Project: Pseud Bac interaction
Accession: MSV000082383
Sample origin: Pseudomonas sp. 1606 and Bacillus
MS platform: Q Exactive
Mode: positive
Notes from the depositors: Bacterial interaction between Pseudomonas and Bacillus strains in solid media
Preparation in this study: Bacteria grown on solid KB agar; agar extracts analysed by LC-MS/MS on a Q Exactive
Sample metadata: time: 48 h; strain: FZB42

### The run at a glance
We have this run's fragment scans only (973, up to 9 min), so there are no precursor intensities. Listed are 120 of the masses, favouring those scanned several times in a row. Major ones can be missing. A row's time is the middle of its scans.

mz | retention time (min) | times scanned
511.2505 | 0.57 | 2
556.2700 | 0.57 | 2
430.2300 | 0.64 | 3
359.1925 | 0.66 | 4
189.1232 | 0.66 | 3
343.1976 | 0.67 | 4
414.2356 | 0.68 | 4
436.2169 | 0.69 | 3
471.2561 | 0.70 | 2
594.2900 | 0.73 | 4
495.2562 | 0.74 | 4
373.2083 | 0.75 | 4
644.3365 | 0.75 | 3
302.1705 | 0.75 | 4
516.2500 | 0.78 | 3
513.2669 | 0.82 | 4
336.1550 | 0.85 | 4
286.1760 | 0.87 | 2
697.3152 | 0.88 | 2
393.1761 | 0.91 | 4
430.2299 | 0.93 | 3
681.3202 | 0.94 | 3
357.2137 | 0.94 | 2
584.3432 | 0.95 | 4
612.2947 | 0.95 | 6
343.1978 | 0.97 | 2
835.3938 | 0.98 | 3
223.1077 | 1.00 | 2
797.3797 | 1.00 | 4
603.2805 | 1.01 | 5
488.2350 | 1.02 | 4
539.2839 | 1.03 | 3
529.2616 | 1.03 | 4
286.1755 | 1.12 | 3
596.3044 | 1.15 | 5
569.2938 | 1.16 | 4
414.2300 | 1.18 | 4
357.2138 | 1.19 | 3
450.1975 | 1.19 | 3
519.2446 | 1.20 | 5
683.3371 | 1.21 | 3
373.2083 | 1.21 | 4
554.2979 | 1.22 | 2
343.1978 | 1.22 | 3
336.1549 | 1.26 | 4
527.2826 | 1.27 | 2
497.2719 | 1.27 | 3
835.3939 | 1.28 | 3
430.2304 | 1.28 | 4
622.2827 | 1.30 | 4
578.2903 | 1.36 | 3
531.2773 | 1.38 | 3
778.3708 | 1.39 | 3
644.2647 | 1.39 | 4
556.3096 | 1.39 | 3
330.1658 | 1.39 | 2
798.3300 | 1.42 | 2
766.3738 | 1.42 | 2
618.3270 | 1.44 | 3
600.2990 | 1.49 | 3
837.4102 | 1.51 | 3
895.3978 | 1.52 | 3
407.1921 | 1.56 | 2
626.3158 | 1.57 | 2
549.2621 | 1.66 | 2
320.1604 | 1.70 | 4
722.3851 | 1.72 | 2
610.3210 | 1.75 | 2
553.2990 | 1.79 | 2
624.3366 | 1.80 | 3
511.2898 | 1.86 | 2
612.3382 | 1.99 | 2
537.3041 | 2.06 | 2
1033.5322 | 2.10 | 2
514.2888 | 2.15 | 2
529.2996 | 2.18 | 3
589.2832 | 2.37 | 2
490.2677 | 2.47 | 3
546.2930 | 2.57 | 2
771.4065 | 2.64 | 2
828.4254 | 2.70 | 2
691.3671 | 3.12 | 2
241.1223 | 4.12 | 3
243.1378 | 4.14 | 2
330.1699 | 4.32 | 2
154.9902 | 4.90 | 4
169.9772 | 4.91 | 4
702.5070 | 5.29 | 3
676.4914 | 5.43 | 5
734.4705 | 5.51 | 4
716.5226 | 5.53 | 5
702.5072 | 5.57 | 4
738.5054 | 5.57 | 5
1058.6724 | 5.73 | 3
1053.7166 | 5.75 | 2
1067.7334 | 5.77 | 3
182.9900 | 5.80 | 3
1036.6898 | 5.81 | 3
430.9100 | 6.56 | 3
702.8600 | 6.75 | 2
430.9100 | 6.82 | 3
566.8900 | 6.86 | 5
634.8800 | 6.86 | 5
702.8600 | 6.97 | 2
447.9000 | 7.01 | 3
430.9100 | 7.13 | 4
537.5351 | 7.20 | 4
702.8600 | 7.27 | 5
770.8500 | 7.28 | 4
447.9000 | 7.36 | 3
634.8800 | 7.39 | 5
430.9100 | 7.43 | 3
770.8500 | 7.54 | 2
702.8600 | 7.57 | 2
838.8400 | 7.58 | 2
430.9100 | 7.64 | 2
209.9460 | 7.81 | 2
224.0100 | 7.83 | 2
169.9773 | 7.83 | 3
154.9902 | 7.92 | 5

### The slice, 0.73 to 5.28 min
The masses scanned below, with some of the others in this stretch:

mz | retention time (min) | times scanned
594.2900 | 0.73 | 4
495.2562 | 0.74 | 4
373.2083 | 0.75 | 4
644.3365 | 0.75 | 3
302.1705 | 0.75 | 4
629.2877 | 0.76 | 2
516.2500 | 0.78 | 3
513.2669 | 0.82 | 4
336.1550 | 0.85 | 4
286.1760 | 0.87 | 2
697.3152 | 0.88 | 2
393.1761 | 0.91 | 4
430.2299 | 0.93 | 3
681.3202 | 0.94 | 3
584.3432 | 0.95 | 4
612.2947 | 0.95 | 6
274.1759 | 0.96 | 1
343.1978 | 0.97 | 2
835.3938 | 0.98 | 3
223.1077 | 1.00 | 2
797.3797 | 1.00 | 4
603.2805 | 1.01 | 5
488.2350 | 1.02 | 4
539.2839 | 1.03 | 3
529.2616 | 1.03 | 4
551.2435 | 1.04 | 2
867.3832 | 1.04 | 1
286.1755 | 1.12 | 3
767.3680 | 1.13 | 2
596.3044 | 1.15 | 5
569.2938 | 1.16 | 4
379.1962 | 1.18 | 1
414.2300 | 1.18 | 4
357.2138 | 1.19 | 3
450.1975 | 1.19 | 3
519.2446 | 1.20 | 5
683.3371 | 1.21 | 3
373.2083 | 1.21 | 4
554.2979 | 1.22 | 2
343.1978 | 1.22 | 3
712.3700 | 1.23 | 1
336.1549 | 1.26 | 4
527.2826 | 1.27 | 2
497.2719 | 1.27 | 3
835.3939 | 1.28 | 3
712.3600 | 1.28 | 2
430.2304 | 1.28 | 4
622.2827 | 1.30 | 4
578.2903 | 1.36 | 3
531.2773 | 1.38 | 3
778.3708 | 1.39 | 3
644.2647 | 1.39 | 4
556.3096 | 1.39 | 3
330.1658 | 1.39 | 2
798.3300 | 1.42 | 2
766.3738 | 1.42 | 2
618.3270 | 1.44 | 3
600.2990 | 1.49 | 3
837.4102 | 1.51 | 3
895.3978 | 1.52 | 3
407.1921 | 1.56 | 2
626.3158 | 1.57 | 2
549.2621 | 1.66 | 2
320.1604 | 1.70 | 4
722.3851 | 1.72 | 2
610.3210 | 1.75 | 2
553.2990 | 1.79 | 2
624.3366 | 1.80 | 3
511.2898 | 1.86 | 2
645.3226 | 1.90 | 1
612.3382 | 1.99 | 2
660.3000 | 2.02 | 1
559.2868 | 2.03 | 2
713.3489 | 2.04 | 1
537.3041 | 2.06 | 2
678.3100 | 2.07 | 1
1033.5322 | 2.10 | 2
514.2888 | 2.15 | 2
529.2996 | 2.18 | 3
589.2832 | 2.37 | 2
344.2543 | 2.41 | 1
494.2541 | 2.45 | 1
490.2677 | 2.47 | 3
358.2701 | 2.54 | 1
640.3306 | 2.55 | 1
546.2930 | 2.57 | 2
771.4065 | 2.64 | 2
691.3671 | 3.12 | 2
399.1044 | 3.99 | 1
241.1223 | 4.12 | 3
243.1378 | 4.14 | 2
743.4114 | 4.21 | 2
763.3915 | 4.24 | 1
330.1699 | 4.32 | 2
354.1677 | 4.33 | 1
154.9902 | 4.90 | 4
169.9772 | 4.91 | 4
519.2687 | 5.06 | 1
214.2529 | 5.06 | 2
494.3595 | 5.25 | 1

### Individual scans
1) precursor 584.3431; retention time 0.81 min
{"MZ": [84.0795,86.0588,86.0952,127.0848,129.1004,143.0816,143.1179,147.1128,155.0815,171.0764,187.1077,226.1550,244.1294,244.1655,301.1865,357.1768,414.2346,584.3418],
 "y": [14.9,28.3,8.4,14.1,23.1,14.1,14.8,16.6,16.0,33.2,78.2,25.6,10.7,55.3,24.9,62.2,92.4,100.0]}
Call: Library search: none. No formula scored well. Small ions: 171.0764 C7H11N2O3+, 155.0815 C7H11N2O2+, 147.1128 C6H15N2O2+, 143.1179 C7H15N2O+, 143.0816 C6H11N2O2+.

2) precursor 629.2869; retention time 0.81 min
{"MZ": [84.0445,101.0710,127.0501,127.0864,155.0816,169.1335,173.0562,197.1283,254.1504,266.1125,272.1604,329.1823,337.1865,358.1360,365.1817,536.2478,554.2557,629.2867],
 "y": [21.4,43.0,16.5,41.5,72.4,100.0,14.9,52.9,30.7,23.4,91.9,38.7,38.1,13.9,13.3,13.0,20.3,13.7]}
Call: Likely formula C25H40N8O11 ([M+H]+, ion C25H41N8O11+). Estimated probability 0.82.
Peaks:
- m/z 84.0445 C4H6NO+
- m/z 101.0710 C4H9N2O+
- m/z 127.0501 C5H7N2O2+
- m/z 127.0864 C6H11N2O+
- m/z 155.0816 C7H11N2O2+
- m/z 169.1335 C9H17N2O+
- m/z 197.1283 C10H17N2O2+
- m/z 254.1504 C12H20N3O3+
- m/z 266.1125 C10H14N6O3+•
- m/z 272.1604 C12H22N3O4+
- m/z 358.1360 C13H20N5O7+
- m/z 536.2478 C23H34N7O8+ loss of C2H7NO3
- m/z 554.2557 C23H36N7O9+ loss of C2H5NO2
- m/z 629.2867 precursor
Ranked candidates for C25H40N8O11 [M+H]+:
- CC(C)C(NC(=O)C1CCCN1C(=O)CNC(=O)C(CCC(N)=O)NC(=O)C(CC(=O)O)NC(=O)CN)C(=O)NCC(=O)O (in silico) (0.17)
- something else (0.83)

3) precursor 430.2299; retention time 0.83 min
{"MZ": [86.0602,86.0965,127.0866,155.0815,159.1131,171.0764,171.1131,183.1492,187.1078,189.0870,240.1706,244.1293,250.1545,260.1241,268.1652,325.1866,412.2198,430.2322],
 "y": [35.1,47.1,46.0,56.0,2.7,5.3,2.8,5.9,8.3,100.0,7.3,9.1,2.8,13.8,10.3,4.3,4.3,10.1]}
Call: Likely formula C18H31N5O7 ([M+H]+, ion C18H32N5O7+). Estimated probability 0.76. Class: Polypeptides.
Peaks:
- m/z 86.0602 C4H8NO+
- m/z 86.0965 C5H12N+
- m/z 127.0866 C6H11N2O+
- m/z 155.0815 C7H11N2O2+
- m/z 171.0764 C7H11N2O3+
- m/z 183.1492 C10H19N2O+
- m/z 187.1078 C8H15N2O3+
- m/z 189.0870 C7H13N2O4+
- m/z 240.1706 C12H22N3O2+ loss of C6H10N2O5
- m/z 244.1293 C10H18N3O4+ loss of C8H14N2O3
- m/z 260.1241 C10H18N3O5+ loss of C8H14N2O2
- m/z 268.1652 C13H22N3O3+ loss of C5H10N2O4
- m/z 325.1866 C15H25N4O4+ loss of C3H7NO3
- m/z 412.2198 C18H30N5O6+ loss of H2O
- m/z 430.2322 precursor
Ranked candidates for C18H31N5O7 [M+H]+:
- CC(C)CC(NC(=O)C1CCCN1C(=O)CN)C(=O)NCC(=O)NC(CO)C(=O)O (0.07)
- CCC(C)C(NC(=O)C1CCCN1C(=O)CN)C(=O)NCC(=O)NC(CO)C(=O)O (0.04)
- something else (0.89)

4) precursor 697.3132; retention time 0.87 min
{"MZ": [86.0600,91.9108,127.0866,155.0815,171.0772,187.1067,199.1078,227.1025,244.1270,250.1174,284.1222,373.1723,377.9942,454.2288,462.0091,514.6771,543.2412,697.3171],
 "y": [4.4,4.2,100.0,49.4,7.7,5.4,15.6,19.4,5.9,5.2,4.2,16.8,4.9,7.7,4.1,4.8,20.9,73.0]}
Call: Best ion formula, uncertain: C29H45N8O12+. Estimated probability 0.66.
Peaks:
- m/z 86.0600 C4H8NO+
- m/z 127.0866 C6H11N2O+
- m/z 155.0815 C7H11N2O2+
- m/z 171.0772 C7H11N2O3+
- m/z 199.1078 C9H15N2O3+
- m/z 227.1025 C10H15N2O4+
- m/z 543.2412 C22H35N6O10+ loss of C7H10N2O2
- m/z 697.3171 precursor
Ranked candidates for C29H44N8O12 [M+H]+:
- CC(NC(=O)CNC(=O)C(CCC(=O)O)NC(=O)C1CCCN1C(=O)CNC(=O)C1CC(O)CN1C(=O)C1CCCN1C(=O)CN)C(=O)O (in silico) (0.10)
- something else (0.90)

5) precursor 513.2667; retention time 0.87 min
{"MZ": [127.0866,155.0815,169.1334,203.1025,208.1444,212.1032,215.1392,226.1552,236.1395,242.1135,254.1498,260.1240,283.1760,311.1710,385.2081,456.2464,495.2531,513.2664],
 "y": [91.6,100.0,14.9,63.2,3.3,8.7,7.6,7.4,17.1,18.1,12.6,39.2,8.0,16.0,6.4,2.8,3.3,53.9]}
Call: [M+H]+ of C22H36N6O8; probably CC(C)C(NC(=O)C1CCCN1C(=O)CN)C(=O)NCC(=O)N1CCCC1C(=O)NC(CO)C(=O)O or a near isomer. Estimated probability 0.72. Class: Polypeptides.
Peaks:
- m/z 127.0866 C6H11N2O+
- m/z 155.0815 C7H11N2O2+
- m/z 169.1334 C9H17N2O+
- m/z 203.1025 C8H15N2O4+
- m/z 212.1032 C9H14N3O3+
- m/z 215.1392 C10H19N2O3+
- m/z 226.1552 C11H20N3O2+
- m/z 236.1395 C12H18N3O2+
- m/z 242.1135 C10H16N3O4+
- m/z 254.1498 C12H20N3O3+
- m/z 260.1240 C10H18N3O5+
- m/z 385.2081 C17H29N4O6+ loss of C5H8N2O2
- m/z 513.2664 precursor

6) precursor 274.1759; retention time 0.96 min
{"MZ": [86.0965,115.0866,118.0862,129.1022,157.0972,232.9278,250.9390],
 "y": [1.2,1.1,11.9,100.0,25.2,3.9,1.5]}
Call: [M+H]+ of C12H23N3O4; a weak lead is Gly-Val-Val, CC(C)C(NC(=O)C(NC(=O)CN)C(C)C)C(=O)O or something close to it. Estimated probability 0.63.
Peaks:
- m/z 118.0862 C5H12NO2+ loss of C7H12N2O2
- m/z 129.1022 C6H13N2O+ loss of C6H11NO3
- m/z 157.0972 C7H13N2O2+ loss of C5H11NO2

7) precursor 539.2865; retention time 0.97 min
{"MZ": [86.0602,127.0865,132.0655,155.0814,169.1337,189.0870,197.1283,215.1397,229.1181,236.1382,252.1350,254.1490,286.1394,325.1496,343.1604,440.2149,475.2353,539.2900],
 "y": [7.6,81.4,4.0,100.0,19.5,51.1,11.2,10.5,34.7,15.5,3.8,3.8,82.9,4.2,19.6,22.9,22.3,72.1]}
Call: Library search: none. No formula scored well. Small ions: 169.1337 C9H17N2O+, 155.0814 C7H11N2O2+, 127.0865 C6H11N2O+, 86.0602 C4H8NO+.

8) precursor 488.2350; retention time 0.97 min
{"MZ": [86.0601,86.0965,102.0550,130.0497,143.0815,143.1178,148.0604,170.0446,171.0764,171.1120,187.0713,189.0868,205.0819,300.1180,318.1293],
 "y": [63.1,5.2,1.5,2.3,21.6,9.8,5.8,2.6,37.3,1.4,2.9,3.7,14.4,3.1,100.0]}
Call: [M+H]+ of C20H33N5O9; a weak lead is CC(C)CC(NC(=O)CN)C(=O)N1CC(O)CC1C(=O)NCC(=O)NC(CCC(=O)O)C(=O)O or something close to it. Estimated probability 0.52. Class: Carboxylic acids and derivatives.
Peaks:
- m/z 86.0601 C4H8NO+
- m/z 86.0965 C5H12N+
- m/z 143.0815 C6H11N2O2+
- m/z 143.1178 C7H15N2O+
- m/z 148.0604 C5H10NO4+
- m/z 171.0764 C7H11N2O3+
- m/z 205.0819 C7H13N2O5+
- m/z 318.1293 C12H20N3O7+ loss of C8H14N2O2
Ranked candidates for C20H33N5O9 [M+H]+:
- CC(C)CC(NC(=O)CN)C(=O)N1CC(O)CC1C(=O)NCC(=O)NC(CCC(=O)O)C(=O)O (0.41)
- CCC(C)C(NC(=O)CN)C(=O)N1CC(O)CC1C(=O)NCC(=O)NC(CCC(=O)O)C(=O)O (in silico) (0.04)
- something else (0.55)

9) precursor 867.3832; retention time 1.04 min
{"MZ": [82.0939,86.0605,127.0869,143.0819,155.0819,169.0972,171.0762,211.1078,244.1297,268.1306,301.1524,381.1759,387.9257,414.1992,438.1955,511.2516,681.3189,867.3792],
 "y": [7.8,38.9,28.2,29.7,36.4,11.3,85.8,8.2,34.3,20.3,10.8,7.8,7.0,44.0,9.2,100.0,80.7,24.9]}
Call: Best ion formula, uncertain: C36H55N10O15+. Estimated probability 0.54.
Peaks:
- m/z 86.0605 C4H8NO+
- m/z 127.0869 C6H11N2O+
- m/z 143.0819 C6H11N2O2+
- m/z 155.0819 C7H11N2O2+
- m/z 169.0972 C8H13N2O2+
- m/z 171.0762 C7H11N2O3+
- m/z 211.1078 C10H15N2O3+
- m/z 268.1306 C13H14N7+
- m/z 301.1524 C13H17N8O+
- m/z 867.3792 precursor

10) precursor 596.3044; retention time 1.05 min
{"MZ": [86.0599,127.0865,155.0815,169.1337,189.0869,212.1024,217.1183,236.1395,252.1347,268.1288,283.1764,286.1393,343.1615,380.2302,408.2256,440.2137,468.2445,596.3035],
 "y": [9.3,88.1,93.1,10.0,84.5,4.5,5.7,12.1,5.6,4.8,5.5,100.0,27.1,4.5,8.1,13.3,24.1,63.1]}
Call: Likely formula C26H41N7O9 ([M+H]+, ion C26H42N7O9+). Estimated probability 0.85.
Peaks:
- m/z 86.0599 C4H8NO+
- m/z 127.0865 C6H11N2O+
- m/z 155.0815 C7H11N2O2+
- m/z 169.1337 C9H17N2O+
- m/z 189.0869 C7H13N2O4+
- m/z 212.1024 C9H14N3O3+
- m/z 217.1183 C9H17N2O4+
- m/z 236.1395 C12H18N3O2+
- m/z 252.1347 C12H18N3O3+
- m/z 268.1288 C12H18N3O4+
- m/z 283.1764 C13H23N4O3+
- m/z 286.1393 C12H20N3O5+
- m/z 343.1615 C14H23N4O6+
- m/z 380.2302 C18H30N5O4+
- m/z 440.2137 C19H30N5O7+ loss of C7H12N2O2
- m/z 468.2445 C21H34N5O7+ loss of C5H8N2O2
- m/z 596.3035 precursor
Ranked candidates for C26H41N7O9 [M+H]+:
- CC(C)C(NC(=O)C1CCCN1C(=O)CN)C(=O)NCC(=O)N1CCCC1C(=O)N1CC(O)CC1C(=O)NCC(=O)O (in silico) (0.13)
- something else (0.87)

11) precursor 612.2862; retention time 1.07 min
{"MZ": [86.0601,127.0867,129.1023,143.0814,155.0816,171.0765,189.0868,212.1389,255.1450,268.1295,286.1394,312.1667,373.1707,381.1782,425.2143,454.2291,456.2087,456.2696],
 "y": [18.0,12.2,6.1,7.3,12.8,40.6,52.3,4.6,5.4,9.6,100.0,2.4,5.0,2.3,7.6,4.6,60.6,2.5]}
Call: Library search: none. No formula scored well. Small ions: 171.0765 C7H11N2O3+, 155.0816 C7H11N2O2+, 143.0814 C6H11N2O2+, 129.1023 C6H13N2O+, 127.0867 C6H11N2O+, 86.0601 C4H8NO+.

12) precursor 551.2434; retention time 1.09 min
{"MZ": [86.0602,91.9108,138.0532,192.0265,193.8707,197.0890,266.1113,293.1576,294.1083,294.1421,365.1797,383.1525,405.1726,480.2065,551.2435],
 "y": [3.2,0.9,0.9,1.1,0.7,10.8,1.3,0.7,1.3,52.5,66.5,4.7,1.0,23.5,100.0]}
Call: Best ion formula, uncertain: C22H36N6NaO9+. Estimated probability 0.52.
Peaks:
- m/z 86.0602 C4H8NO+
- m/z 294.1421 C12H21N3NaO4+
- m/z 383.1525 C11H23N6O9+ loss of C11H13Na
- m/z 480.2065 C19H31N5NaO8+ loss of C3H5NO
- m/z 551.2435 precursor

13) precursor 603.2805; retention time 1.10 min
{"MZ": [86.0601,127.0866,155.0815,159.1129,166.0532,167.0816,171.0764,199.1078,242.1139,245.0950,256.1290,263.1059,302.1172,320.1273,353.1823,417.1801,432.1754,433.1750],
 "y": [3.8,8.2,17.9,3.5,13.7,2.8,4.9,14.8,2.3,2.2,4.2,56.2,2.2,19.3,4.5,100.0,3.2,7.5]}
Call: Likely formula C25H42N6O9S ([M+H]+, ion C25H43N6O9S+). Estimated probability 0.75. Class: Polypeptides.
Peaks:
- m/z 127.0866 C6H11N2O+
- m/z 155.0815 C7H11N2O2+
- m/z 166.0532 C5H12NO3S+
- m/z 171.0764 C7H11N2O3+
- m/z 199.1078 C9H15N2O3+
- m/z 256.1290 C11H18N3O4+
- m/z 353.1823 C16H25N4O5+
- m/z 417.1801 C17H29N4O6S+ loss of C8H14N2O3
- m/z 433.1750 C17H29N4O7S+ loss of C8H14N2O2

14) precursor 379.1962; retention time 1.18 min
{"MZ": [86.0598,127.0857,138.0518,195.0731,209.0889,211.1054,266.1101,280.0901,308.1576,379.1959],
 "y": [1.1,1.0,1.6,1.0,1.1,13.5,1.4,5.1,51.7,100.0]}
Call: Best ion formula, uncertain: C16H28N4NaO5+. Estimated probability 0.66.
Peaks:
- m/z 211.1054 C8H16N2NaO3+ loss of C8H12N2O2
- m/z 280.0901 C10H15N3NaO5+ loss of C6H13N
- m/z 308.1576 C13H23N3NaO4+ loss of C3H5NO
- m/z 379.1959 precursor

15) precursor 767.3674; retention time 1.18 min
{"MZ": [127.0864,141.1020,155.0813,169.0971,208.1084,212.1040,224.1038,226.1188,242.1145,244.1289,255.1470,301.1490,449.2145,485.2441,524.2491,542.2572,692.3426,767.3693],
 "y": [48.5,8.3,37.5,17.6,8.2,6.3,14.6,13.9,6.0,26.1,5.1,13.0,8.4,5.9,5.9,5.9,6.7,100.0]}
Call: Likely formula C32H50N10O12 ([M+H]+, ion C32H51N10O12+). Estimated probability 0.70.
Peaks:
- m/z 127.0864 C6H11N2O+
- m/z 141.1020 C7H13N2O+
- m/z 155.0813 C7H11N2O2+
- m/z 169.0971 C8H13N2O2+
- m/z 208.1084 C10H14N3O2+
- m/z 224.1038 C10H14N3O3+
- m/z 226.1188 C10H16N3O3+
- m/z 244.1289 C10H18N3O4+
- m/z 301.1490 C11H25O9+
- m/z 542.2572 C22H36N7O9+
- m/z 767.3693 precursor
Ranked candidates for C32H50N10O12 [M+H]+:
- CC(NC(=O)C1CCCN1C(=O)CN)C(=O)NCC(=O)N1CCCC1C(=O)NC(CO)C(=O)NCC(=O)N1CCCC1C(=O)NC(C)C(=O)NCC(=O)O (in silico) (0.12)
- something else (0.88)

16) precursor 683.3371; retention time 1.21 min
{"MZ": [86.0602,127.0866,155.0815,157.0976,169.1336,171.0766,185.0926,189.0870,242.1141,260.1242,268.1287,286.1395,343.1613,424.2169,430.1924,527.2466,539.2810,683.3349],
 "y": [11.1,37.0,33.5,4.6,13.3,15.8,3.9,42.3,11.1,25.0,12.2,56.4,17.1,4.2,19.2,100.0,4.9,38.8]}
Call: Likely formula C29H46N8O11 ([M+H]+, ion C29H47N8O11+). Estimated probability 0.85.
Peaks:
- m/z 86.0602 C4H8NO+
- m/z 127.0866 C6H11N2O+
- m/z 155.0815 C7H11N2O2+
- m/z 157.0976 C7H13N2O2+
- m/z 169.1336 C9H17N2O+
- m/z 171.0766 C7H11N2O3+
- m/z 189.0870 C7H13N2O4+
- m/z 260.1242 C10H18N3O5+
- m/z 268.1287 C12H18N3O4+
- m/z 286.1395 C12H20N3O5+
- m/z 343.1613 C14H23N4O6+
- m/z 424.2169 C18H34NO10+
- m/z 430.1924 C17H28N5O8+
- m/z 527.2466 C22H35N6O9+ loss of C7H12N2O2
- m/z 539.2810 C24H39N6O8+ loss of C5H8N2O3
- m/z 683.3349 precursor

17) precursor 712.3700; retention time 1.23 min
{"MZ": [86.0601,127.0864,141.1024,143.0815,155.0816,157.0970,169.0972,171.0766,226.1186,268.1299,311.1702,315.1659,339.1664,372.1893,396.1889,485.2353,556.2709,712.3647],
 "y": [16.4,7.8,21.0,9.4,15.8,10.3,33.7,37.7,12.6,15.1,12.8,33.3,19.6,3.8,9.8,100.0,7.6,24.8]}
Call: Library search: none. No formula scored well. Small ions: 171.0766 C7H11N2O3+, 169.0972 C8H13N2O2+, 157.0970 C7H13N2O2+, 155.0816 C7H11N2O2+, 143.0815 C6H11N2O2+, 141.1024 C7H13N2O+, 127.0864 C6H11N2O+, 86.0601 C4H8NO+.

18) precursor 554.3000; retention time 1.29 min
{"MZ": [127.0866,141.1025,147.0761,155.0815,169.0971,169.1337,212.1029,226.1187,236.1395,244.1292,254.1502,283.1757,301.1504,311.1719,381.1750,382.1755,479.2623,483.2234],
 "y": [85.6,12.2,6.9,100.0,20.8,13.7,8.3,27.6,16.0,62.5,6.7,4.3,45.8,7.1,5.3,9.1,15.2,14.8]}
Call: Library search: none. Tentative formulas, best first: C26H44N5O6S+, score 0.13. Small ions: 169.1337 C9H17N2O+, 169.0971 C8H13N2O2+, 155.0815 C7H11N2O2+, 147.0761 C5H11N2O3+, 141.1025 C7H13N2O+, 127.0866 C6H11N2O+.

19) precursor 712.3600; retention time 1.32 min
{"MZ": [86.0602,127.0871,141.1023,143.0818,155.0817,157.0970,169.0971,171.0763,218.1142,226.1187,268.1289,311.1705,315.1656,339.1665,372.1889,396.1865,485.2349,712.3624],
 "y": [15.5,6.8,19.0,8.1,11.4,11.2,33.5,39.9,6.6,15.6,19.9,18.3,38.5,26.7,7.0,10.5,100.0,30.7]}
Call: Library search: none. Tentative formulas, best first: C29H54N5O15+, score 0.08. Small ions: 171.0763 C7H11N2O3+, 169.0971 C8H13N2O2+, 157.0970 C7H13N2O2+, 155.0817 C7H11N2O2+, 143.0818 C6H11N2O2+, 141.1023 C7H13N2O+, 127.0871 C6H11N2O+, 86.0602 C4H8NO+.

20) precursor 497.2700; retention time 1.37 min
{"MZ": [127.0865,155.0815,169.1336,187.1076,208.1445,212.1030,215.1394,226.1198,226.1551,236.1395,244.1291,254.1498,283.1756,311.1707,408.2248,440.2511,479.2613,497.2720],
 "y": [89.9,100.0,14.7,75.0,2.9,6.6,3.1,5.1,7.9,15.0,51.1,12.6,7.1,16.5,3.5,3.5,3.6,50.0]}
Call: [M+H]+ of C22H36N6O7; probably CC(NC(=O)C1CCCN1C(=O)CNC(=O)C(NC(=O)C1CCCN1C(=O)CN)C(C)C)C(=O)O or a near isomer. Estimated probability 0.76. Class: Polypeptides.
Peaks:
- m/z 127.0865 C6H11N2O+
- m/z 155.0815 C7H11N2O2+
- m/z 169.1336 C9H17N2O+
- m/z 187.1076 C8H15N2O3+
- m/z 212.1030 C9H14N3O3+
- m/z 226.1551 C11H20N3O2+
- m/z 236.1395 C12H18N3O2+
- m/z 244.1291 C10H18N3O4+
- m/z 254.1498 C12H20N3O3+
- m/z 311.1707 C14H23N4O4+ loss of C8H14N2O3
- m/z 497.2720 precursor

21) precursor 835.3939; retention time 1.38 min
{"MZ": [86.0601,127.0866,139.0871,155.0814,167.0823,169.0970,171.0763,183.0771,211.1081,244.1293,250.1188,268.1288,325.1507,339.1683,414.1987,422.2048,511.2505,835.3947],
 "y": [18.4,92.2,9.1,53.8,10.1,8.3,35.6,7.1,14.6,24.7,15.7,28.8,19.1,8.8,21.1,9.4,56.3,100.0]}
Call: Likely formula C36H54N10O13 ([M+H]+, ion C36H55N10O13+). Estimated probability 0.85.
Peaks:
- m/z 86.0601 C4H8NO+
- m/z 127.0866 C6H11N2O+
- m/z 139.0871 C7H11N2O+
- m/z 155.0814 C7H11N2O2+
- m/z 167.0823 C8H11N2O2+
- m/z 169.0970 C8H13N2O2+
- m/z 171.0763 C7H11N2O3+
- m/z 183.0771 C8H11N2O3+
- m/z 211.1081 C10H15N2O3+
- m/z 244.1293 C10H18N3O4+
- m/z 250.1188 C12H16N3O3+
- m/z 268.1288 C12H18N3O4+
- m/z 325.1507 C14H21N4O5+
- m/z 339.1683 C16H19N8O+
- m/z 835.3947 precursor
Ranked candidates for C36H54N10O13 [M+H]+:
- CC(NC(=O)C1CCCN1C(=O)CNC(=O)C1CC(O)CN1C(=O)C1CCCN1C(=O)CNC(=O)C1CC(O)CN1C(=O)C1CCCN1C(=O)CN)C(=O)NCC(=O)O (in silico) (0.18)
- something else (0.82)

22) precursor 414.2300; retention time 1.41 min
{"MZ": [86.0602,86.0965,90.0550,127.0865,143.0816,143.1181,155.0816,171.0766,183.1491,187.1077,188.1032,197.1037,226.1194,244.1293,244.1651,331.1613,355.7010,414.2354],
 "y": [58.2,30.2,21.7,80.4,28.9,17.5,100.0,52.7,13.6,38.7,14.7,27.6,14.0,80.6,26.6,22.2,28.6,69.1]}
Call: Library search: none. No formula scored well. Small ions: 171.0766 C7H11N2O3+, 155.0816 C7H11N2O2+, 143.1181 C7H15N2O+, 143.0816 C6H11N2O2+, 127.0865 C6H11N2O+, 90.0550 C3H8NO2+, 86.0965 C5H12N+, 86.0602 C4H8NO+. Possible markers: 86.0965 (leucine or isoleucine immonium).

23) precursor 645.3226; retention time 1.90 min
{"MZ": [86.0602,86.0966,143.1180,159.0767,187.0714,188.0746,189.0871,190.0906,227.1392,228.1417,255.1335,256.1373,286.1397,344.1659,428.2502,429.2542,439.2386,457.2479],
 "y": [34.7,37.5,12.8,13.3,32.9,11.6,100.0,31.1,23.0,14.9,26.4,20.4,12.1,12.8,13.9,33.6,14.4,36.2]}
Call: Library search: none. No formula scored well. Small ions: 159.0767 C6H11N2O3+, 143.1180 C7H15N2O+, 86.0966 C5H12N+, 86.0602 C4H8NO+. Possible markers: 86.0966 (leucine or isoleucine immonium).

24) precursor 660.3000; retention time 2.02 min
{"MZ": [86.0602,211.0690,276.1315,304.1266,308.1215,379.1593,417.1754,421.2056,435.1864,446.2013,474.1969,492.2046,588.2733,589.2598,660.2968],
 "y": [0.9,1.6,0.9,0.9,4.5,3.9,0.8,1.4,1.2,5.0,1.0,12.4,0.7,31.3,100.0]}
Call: Best ion formula, uncertain: C30H42N7O10+. This ion alone may not settle the call. Estimated probability 0.73.
Peaks:
- m/z 379.1593 C16H27O10+
- m/z 446.2013 C20H32NO10+
- m/z 492.2046 C17H30N7O10+ loss of C13H12
- m/z 589.2598 C27H37N6O9+ loss of C3H5NO
- m/z 660.2968 precursor

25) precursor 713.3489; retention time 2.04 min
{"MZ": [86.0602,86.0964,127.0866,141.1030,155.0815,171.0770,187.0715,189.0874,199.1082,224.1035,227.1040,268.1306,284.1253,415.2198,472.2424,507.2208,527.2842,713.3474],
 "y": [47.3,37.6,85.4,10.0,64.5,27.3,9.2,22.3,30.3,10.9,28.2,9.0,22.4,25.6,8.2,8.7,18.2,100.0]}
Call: Likely formula C30H48N8O12 ([M+H]+, ion C30H49N8O12+). Estimated probability 0.75.
Peaks:
- m/z 86.0602 C4H8NO+
- m/z 86.0964 C5H12N+
- m/z 127.0866 C6H11N2O+
- m/z 141.1030 C7H13N2O+
- m/z 155.0815 C7H11N2O2+
- m/z 171.0770 C7H11N2O3+
- m/z 187.0715 C7H11N2O4+
- m/z 199.1082 C9H15N2O3+
- m/z 224.1035 C10H14N3O3+
- m/z 227.1040 C11H11N6+
- m/z 268.1306 C13H14N7+
- m/z 284.1253 C13H14N7O+
- m/z 507.2208 C22H31N6O8+
- m/z 713.3474 precursor

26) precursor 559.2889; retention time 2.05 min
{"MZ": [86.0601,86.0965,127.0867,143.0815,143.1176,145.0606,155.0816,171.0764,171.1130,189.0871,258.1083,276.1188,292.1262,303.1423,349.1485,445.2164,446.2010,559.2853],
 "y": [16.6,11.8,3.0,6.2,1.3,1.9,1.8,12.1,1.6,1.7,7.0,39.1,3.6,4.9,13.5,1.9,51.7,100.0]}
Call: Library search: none. No formula scored well. Small ions: 171.0764 C7H11N2O3+, 143.0815 C6H11N2O2+, 127.0867 C6H11N2O+, 86.0965 C5H12N+, 86.0601 C4H8NO+. Possible markers: 86.0965 (leucine or isoleucine immonium).

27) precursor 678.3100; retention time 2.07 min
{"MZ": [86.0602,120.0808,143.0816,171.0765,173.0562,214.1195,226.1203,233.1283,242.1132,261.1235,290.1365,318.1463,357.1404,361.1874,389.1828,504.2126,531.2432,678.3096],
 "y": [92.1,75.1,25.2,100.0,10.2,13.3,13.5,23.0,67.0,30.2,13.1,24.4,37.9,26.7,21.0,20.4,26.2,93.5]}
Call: Likely formula C30H43N7O11 ([M+H]+, ion C30H44N7O11+). Estimated probability 0.89. Class: Polypeptides.
Peaks:
- m/z 86.0602 C4H8NO+
- m/z 120.0808 C8H10N+
- m/z 143.0816 C6H11N2O2+
- m/z 171.0765 C7H11N2O3+
- m/z 214.1195 C9H16N3O3+
- m/z 226.1203 C12H18O4+•
- m/z 233.1283 C13H17N2O2+
- m/z 242.1132 C10H16N3O4+
- m/z 261.1235 C14H17N2O3+
- m/z 290.1365 C12H16N7O2+
- m/z 318.1463 C17H16N7+
- m/z 357.1404 C14H21N4O7+
- m/z 361.1874 C18H25N4O4+
- m/z 389.1828 C19H25N4O5+
- m/z 504.2126 C28H30N3O6+
- m/z 678.3096 precursor

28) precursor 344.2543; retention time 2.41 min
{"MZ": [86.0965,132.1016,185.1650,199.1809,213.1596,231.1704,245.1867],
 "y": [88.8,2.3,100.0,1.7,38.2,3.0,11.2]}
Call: [M+H]+ of C17H33N3O4; a weak lead is Val-Leu-Ile, CCC(C)C(NC(=O)C(CC(C)C)NC(=O)C(N)C(C)C)C(=O)O or something close to it. Estimated probability 0.51. Class: Polypeptides.
Peaks:
- m/z 86.0965 C5H12N+
- m/z 185.1650 C10H21N2O+ loss of C7H13NO3
- m/z 213.1596 C11H21N2O2+ loss of C6H13NO2
- m/z 245.1867 C12H25N2O3+ loss of C5H9NO

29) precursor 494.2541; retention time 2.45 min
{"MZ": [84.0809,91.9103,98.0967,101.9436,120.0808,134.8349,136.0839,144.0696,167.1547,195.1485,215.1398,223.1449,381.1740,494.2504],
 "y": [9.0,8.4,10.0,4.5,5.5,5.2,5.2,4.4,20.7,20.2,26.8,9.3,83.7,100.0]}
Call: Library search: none. No formula scored well. Small ions: 167.1547 C10H19N2+, 120.0808 C8H10N+, 98.0967 C6H12N+, 84.0809 C5H10N+.

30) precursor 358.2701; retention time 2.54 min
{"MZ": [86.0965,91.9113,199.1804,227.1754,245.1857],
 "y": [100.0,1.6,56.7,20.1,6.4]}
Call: Likely formula C18H35N3O4 ([M+H]+, ion C18H36N3O4+). Estimated probability 0.99.
Peaks:
- m/z 86.0965 C5H12N+
- m/z 199.1804 C11H23N2O+ loss of C7H13NO3
- m/z 227.1754 C12H23N2O2+ loss of C6H13NO2
- m/z 245.1857 C12H25N2O3+ loss of C6H11NO
Ranked candidates for C18H35N3O4 [M+H]+:
- Leu-leu-leu, CC(C)CC(N)C(=O)NC(CC(C)C)C(=O)NC(CC(C)C)C(=O)O (0.15)
- Ile-Ile-Ile, CCC(C)C(N)C(=O)NC(C(=O)NC(C(=O)O)C(C)CC)C(C)CC (0.04)
- something else (0.81)

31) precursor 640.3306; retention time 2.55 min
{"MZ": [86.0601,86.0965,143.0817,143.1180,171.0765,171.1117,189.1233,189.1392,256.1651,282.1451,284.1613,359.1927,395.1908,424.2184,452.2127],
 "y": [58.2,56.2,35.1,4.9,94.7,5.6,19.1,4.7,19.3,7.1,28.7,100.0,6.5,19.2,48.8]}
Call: Likely formula C28H45N7O10 ([M+H]+, ion C28H46N7O10+). Estimated probability 0.79.
Peaks:
- m/z 86.0601 C4H8NO+
- m/z 86.0965 C5H12N+
- m/z 143.0817 C6H11N2O2+
- m/z 143.1180 C7H15N2O+
- m/z 171.0765 C7H11N2O3+
- m/z 189.1233 C8H17N2O3+
- m/z 189.1392 C12H17N2+
- m/z 256.1651 C12H22N3O3+
- m/z 282.1451 C13H20N3O4+
- m/z 359.1927 C15H27N4O6+
- m/z 395.1908 C17H31O10+
- m/z 452.2127 C20H30N5O7+ loss of C8H16N2O3

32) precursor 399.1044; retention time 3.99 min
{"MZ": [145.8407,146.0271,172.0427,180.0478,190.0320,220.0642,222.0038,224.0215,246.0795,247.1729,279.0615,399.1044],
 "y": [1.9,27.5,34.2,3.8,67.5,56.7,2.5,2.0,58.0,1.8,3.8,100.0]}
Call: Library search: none. Tentative formulas, best first: C17H23N2O5S2+, score 0.38.

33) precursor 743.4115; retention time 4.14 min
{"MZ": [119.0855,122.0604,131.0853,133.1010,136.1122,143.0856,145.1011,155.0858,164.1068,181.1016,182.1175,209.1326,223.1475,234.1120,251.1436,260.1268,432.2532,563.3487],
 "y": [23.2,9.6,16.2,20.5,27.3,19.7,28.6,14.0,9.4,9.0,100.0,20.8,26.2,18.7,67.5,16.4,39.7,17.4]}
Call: Best ion formula, uncertain: C40H59N2O11+. Estimated probability 0.59.
Peaks:
- m/z 119.0855 C9H11+
- m/z 122.0604 C7H8NO+
- m/z 131.0853 C10H11+
- m/z 133.1010 C10H13+
- m/z 136.1122 C9H14N+
- m/z 143.0856 C11H11+
- m/z 145.1011 C11H13+
- m/z 155.0858 C12H11+
- m/z 164.1068 C10H14NO+
- m/z 181.1016 C14H13+
- m/z 182.1175 C10H16NO2+
- m/z 209.1326 C16H17+
- m/z 223.1475 C17H19+
- m/z 234.1120 C13H16NO3+
- m/z 251.1436 C18H19O+
- m/z 432.2532 C28H34NO3+
- m/z 563.3487 C34H47N2O5+ loss of C6H12O6

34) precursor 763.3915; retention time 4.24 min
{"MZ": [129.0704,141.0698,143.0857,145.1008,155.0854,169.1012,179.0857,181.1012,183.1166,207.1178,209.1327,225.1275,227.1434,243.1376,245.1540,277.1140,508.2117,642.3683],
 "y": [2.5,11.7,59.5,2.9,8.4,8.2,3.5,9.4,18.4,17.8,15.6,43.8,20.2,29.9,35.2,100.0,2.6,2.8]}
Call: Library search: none. No formula scored well. Small ions: 169.1012 C13H13+, 155.0854 C12H11+, 143.0857 C11H11+, 141.0698 C11H9+.

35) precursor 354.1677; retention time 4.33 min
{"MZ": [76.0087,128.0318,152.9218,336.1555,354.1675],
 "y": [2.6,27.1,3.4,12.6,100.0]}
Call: Best ion formula, uncertain: C19H25NNaO4+. Estimated probability 0.62.
Peaks:
- m/z 128.0318 C3H7NNaO3+
- m/z 354.1675 precursor

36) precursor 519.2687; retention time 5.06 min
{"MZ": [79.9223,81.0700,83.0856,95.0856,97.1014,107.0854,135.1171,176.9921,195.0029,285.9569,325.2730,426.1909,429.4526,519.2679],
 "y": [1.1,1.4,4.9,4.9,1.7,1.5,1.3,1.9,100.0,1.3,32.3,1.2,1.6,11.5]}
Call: Likely formula C23H45O9P ([M+Na]+, ion C23H45NaO9P+). Estimated probability 0.96. Class: Glycerophospholipids.
Peaks:
- m/z 83.0856 C6H11+
- m/z 95.0856 C7H11+
- m/z 195.0029 C3H9NaO6P+
- m/z 325.2730 C20H37O3+ loss of C3H8NaO6P
- m/z 519.2679 precursor

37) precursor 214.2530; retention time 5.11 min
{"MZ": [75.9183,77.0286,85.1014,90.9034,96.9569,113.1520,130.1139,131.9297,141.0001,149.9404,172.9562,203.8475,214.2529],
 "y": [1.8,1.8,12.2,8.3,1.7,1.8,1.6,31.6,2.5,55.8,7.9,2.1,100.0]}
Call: Best ion formula, uncertain: C14H32N+.

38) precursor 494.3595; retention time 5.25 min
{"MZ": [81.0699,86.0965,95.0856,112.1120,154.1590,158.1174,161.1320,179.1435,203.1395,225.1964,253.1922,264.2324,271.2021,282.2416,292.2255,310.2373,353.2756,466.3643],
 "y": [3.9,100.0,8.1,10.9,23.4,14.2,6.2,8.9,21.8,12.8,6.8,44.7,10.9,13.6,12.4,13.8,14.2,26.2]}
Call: Likely formula C27H47N3O5 ([M+H]+, ion C27H48N3O5+). Estimated probability 0.81.
Peaks:
- m/z 86.0965 C5H12N+
- m/z 95.0856 C7H11+
- m/z 112.1120 C7H14N+
- m/z 154.1590 C10H20N+
- m/z 158.1174 C8H16NO2+
- m/z 161.1320 C12H17+
- m/z 179.1435 C12H19O+
- m/z 203.1395 C9H19N2O3+
- m/z 225.1964 C13H25N2O+
- m/z 264.2324 C17H30NO+
- m/z 271.2021 C14H27N2O3+
- m/z 310.2373 C18H32NO3+ loss of C9H16N2O2
- m/z 466.3643 C26H48N3O4+ loss of CO

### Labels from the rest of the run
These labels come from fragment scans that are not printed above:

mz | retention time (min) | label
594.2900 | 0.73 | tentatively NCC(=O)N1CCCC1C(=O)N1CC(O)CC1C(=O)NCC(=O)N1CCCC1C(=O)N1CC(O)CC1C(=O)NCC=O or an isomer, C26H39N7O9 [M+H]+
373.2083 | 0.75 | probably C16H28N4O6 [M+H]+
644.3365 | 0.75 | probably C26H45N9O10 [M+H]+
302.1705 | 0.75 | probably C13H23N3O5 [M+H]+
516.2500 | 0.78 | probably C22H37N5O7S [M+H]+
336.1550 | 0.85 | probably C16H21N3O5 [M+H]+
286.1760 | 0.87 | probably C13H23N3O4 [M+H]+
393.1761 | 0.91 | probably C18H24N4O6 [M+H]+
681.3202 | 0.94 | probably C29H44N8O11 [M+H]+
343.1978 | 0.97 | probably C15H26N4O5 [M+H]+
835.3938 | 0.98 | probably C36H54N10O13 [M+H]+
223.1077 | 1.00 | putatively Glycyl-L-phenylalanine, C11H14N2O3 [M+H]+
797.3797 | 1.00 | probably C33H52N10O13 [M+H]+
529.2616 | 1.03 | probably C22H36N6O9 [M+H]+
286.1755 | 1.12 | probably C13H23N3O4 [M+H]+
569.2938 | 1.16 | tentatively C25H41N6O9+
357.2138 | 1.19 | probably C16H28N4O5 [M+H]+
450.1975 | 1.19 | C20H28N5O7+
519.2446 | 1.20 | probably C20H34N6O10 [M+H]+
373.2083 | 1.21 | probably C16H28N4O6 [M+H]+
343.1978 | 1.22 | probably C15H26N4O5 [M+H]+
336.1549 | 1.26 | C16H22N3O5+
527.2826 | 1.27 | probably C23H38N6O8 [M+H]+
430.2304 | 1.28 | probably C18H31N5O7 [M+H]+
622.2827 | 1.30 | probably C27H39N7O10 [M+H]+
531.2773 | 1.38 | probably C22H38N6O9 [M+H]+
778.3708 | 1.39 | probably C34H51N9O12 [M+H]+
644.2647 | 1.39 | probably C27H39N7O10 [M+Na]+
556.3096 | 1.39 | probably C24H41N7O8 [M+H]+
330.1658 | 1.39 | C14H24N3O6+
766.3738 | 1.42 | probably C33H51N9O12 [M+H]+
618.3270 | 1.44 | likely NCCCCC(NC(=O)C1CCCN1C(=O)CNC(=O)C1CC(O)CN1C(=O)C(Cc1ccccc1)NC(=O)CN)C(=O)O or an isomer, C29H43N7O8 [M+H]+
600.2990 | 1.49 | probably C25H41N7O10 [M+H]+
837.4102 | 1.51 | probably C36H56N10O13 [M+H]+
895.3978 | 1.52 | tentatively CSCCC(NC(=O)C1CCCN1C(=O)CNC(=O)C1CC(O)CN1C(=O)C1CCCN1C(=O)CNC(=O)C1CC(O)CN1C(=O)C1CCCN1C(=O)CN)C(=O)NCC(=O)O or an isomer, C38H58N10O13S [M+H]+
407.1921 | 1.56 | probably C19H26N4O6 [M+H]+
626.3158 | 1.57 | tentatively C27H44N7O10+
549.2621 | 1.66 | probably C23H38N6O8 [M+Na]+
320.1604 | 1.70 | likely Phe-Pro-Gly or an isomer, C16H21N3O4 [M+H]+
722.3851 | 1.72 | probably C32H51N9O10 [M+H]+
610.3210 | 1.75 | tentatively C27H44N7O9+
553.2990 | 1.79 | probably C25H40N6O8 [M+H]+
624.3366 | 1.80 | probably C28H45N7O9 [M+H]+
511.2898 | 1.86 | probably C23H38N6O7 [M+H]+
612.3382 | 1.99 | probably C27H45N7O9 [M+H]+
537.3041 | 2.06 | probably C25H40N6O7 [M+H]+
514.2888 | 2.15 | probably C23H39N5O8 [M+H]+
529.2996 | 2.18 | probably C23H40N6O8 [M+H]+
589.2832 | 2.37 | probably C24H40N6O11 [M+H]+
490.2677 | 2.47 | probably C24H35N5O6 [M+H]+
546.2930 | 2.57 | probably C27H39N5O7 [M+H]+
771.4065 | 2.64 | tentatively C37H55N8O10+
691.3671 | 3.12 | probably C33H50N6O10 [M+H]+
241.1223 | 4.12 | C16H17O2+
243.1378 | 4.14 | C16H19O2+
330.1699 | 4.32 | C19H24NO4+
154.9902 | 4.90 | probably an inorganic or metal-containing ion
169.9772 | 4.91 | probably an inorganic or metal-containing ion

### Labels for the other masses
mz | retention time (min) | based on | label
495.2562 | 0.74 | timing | probably [M+H-H2O]+ of the molecule that gives 513.2669 (C22H36N6O8)
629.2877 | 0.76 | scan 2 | probably C25H40N8O11 [M+H]+
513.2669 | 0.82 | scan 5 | likely CC(C)C(NC(=O)C1CCCN1C(=O)CN)C(=O)NCC(=O)N1CCCC1C(=O)NC(CO)C(=O)O or an isomer, C22H36N6O8 [M+H]+
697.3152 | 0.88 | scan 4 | tentatively C29H45N8O12+
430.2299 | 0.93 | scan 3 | probably C18H31N5O7 [M+H]+
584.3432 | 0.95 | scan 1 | no label
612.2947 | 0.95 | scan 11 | no label
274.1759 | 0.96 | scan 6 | tentatively Gly-Val-Val or an isomer, C12H23N3O4 [M+H]+
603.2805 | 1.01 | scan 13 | probably C25H42N6O9S [M+H]+
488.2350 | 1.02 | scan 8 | tentatively CC(C)CC(NC(=O)CN)C(=O)N1CC(O)CC1C(=O)NCC(=O)NC(CCC(=O)O)C(=O)O or an isomer, C20H33N5O9 [M+H]+
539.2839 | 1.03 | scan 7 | no label
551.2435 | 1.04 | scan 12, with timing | probably [M+Na]+ of the molecule that gives 529.2616 (C22H36N6O9)
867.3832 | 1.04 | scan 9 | tentatively C36H55N10O15+
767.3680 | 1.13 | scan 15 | probably C32H50N10O12 [M+H]+
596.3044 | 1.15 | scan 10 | probably C26H41N7O9 [M+H]+
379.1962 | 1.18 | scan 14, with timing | probably [M+Na]+ of the molecule that gives 357.2138 (C16H28N4O5)
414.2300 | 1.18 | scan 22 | no label
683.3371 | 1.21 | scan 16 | probably C29H46N8O11 [M+H]+
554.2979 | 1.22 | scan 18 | no label
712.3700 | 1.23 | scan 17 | no label
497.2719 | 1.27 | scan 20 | likely CC(NC(=O)C1CCCN1C(=O)CNC(=O)C(NC(=O)C1CCCN1C(=O)CN)C(C)C)C(=O)O or an isomer, C22H36N6O7 [M+H]+
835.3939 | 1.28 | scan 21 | probably C36H54N10O13 [M+H]+
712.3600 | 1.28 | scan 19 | no label
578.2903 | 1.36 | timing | probably [M+Na]+ of the molecule that gives 556.3096 (C24H41N7O8)
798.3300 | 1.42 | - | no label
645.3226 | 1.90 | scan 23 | no label
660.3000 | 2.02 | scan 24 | tentatively C30H42N7O10+
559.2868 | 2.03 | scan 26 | no label
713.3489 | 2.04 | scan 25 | probably C30H48N8O12 [M+H]+
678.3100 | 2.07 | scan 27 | probably C30H43N7O11 [M+H]+
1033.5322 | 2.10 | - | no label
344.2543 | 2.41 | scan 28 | tentatively Val-Leu-Ile or an isomer, C17H33N3O4 [M+H]+
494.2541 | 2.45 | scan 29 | no label
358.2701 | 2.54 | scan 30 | probably C18H35N3O4 [M+H]+
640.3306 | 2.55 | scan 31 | probably C28H45N7O10 [M+H]+
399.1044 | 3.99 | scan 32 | no label
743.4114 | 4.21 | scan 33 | tentatively C40H59N2O11+
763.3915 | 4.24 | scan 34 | no label
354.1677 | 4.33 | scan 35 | tentatively C19H25NNaO4+
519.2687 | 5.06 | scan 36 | probably C23H45O9P [M+Na]+
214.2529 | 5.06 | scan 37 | tentatively C14H32N+
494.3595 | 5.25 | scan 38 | probably C27H47N3O5 [M+H]+

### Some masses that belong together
- At 0.82 min, 2 masses probably come from one molecule, likely CC(C)C(NC(=O)C1CCCN1C(=O)CN)C(=O)NCC(=O)N1CCCC1C(=O)NC(CO)C(=O)O or an isomer (C22H36N6O8): 513.2669 [M+H]+ and 495.2562 [M+H-H2O]+.
- At 1.03 min, 2 masses probably come from one molecule, C22H36N6O9: 529.2616 [M+H]+ and 551.2435 [M+Na]+.
- At 1.19 min, 2 masses probably come from one molecule, C16H28N4O5: 357.2138 [M+H]+ and 379.1962 [M+Na]+.
- At 1.39 min, 2 masses probably come from one molecule, C24H41N7O8: 556.3096 [M+H]+ and 578.2903 [M+Na]+.